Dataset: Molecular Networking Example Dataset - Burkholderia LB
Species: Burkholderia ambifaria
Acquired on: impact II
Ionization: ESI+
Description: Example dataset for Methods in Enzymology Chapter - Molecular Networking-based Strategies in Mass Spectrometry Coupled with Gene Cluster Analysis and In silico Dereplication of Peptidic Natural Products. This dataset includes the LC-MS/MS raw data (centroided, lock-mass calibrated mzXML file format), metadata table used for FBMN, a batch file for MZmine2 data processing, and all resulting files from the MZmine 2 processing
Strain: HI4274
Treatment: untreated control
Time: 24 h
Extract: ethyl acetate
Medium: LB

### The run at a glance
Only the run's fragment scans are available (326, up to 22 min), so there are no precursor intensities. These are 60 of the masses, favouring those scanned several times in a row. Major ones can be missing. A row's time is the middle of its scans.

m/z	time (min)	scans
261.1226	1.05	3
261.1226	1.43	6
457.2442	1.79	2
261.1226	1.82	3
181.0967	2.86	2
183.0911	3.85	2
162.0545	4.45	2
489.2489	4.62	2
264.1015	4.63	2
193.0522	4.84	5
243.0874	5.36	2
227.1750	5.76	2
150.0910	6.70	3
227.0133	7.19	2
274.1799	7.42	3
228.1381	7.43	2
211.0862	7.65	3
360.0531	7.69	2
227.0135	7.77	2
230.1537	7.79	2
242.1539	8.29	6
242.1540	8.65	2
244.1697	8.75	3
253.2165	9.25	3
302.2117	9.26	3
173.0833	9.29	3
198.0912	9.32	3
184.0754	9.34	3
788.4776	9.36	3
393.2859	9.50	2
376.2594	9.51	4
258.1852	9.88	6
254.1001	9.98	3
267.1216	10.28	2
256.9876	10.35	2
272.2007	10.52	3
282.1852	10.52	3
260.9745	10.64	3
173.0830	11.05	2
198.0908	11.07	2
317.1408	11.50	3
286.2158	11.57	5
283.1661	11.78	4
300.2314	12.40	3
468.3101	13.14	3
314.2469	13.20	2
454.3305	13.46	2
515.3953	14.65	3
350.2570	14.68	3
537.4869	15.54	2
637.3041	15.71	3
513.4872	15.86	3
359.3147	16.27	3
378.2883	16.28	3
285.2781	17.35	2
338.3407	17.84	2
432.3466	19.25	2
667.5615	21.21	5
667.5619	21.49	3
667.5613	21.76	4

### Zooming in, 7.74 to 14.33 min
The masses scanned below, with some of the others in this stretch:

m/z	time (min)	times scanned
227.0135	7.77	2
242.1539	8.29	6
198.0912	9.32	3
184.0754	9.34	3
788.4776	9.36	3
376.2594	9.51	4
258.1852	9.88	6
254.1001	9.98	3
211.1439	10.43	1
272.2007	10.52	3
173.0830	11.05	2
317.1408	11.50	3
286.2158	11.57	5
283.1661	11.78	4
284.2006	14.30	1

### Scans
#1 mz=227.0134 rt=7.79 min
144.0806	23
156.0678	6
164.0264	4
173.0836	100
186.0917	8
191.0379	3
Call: Tentative composition C10H9Cl2N2+. The call may need more than this one scan. Much of the strong signal is not assigned to this ion.

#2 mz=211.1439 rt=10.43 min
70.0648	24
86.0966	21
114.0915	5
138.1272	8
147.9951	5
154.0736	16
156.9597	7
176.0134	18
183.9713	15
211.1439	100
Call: [M+H]+ of C11H18N2O2; a weak lead is Cyclo(proline-leucine), CC(C)CC1NC(=O)C2CCCN2C1=O or something close to it.
Peak formulas, by exact mass:
211.1439 C11H19N2O2+ (precursor)
154.0736 C7H10N2O2+•
138.1272 C9H16N+ (C2H3NO2 lost)
114.0915 C6H12NO+ (C5H7NO lost)
86.0966 C5H12N+
70.0648 C4H8N+

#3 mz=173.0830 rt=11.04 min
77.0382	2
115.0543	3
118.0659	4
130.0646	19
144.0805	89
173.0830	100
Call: By mass alone: 144.0805 C10H10N+, 130.0646 C9H8N+. Often a marker: 130.0646 (indole methylene); isomers are possible.

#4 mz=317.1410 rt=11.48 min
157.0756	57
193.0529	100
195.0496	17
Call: Tentative composition C18H22ClN2O+. Likely class: Quinolines and derivatives.
Peak formulas, by exact mass:
193.0529 C10H10ClN2+
157.0756 C10H9N2+

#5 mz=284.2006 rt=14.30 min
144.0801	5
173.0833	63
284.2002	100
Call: Likely formula C19H25NO ([M+H]+, ion C19H26NO+). Likely class: Quinolines and derivatives.
Peak formulas, by exact mass:
284.2002 C19H26NO+ (precursor)
173.0833 C11H11NO+•
144.0801 C10H10N+

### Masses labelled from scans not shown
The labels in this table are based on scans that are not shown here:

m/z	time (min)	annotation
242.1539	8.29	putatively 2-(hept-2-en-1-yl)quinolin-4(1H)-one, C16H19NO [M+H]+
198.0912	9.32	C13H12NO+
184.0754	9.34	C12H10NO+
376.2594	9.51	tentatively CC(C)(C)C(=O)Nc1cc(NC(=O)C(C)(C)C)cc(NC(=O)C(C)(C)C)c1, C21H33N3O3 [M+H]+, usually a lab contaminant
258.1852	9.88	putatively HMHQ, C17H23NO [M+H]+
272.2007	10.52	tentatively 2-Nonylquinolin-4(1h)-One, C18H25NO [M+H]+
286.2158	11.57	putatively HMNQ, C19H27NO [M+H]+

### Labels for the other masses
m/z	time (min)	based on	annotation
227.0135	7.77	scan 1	tentatively C10H9Cl2N2+ (the spectrum may be mixed)
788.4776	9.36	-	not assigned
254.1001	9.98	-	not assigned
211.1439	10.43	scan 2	tentatively Cyclo(proline-leucine) or an isomer, C11H18N2O2 [M+H]+
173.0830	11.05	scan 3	not assigned
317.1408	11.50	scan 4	tentatively C18H22ClN2O+
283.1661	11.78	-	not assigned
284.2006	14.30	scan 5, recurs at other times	probably C19H25NO [M+H]+ (perhaps background, or a peak's tail)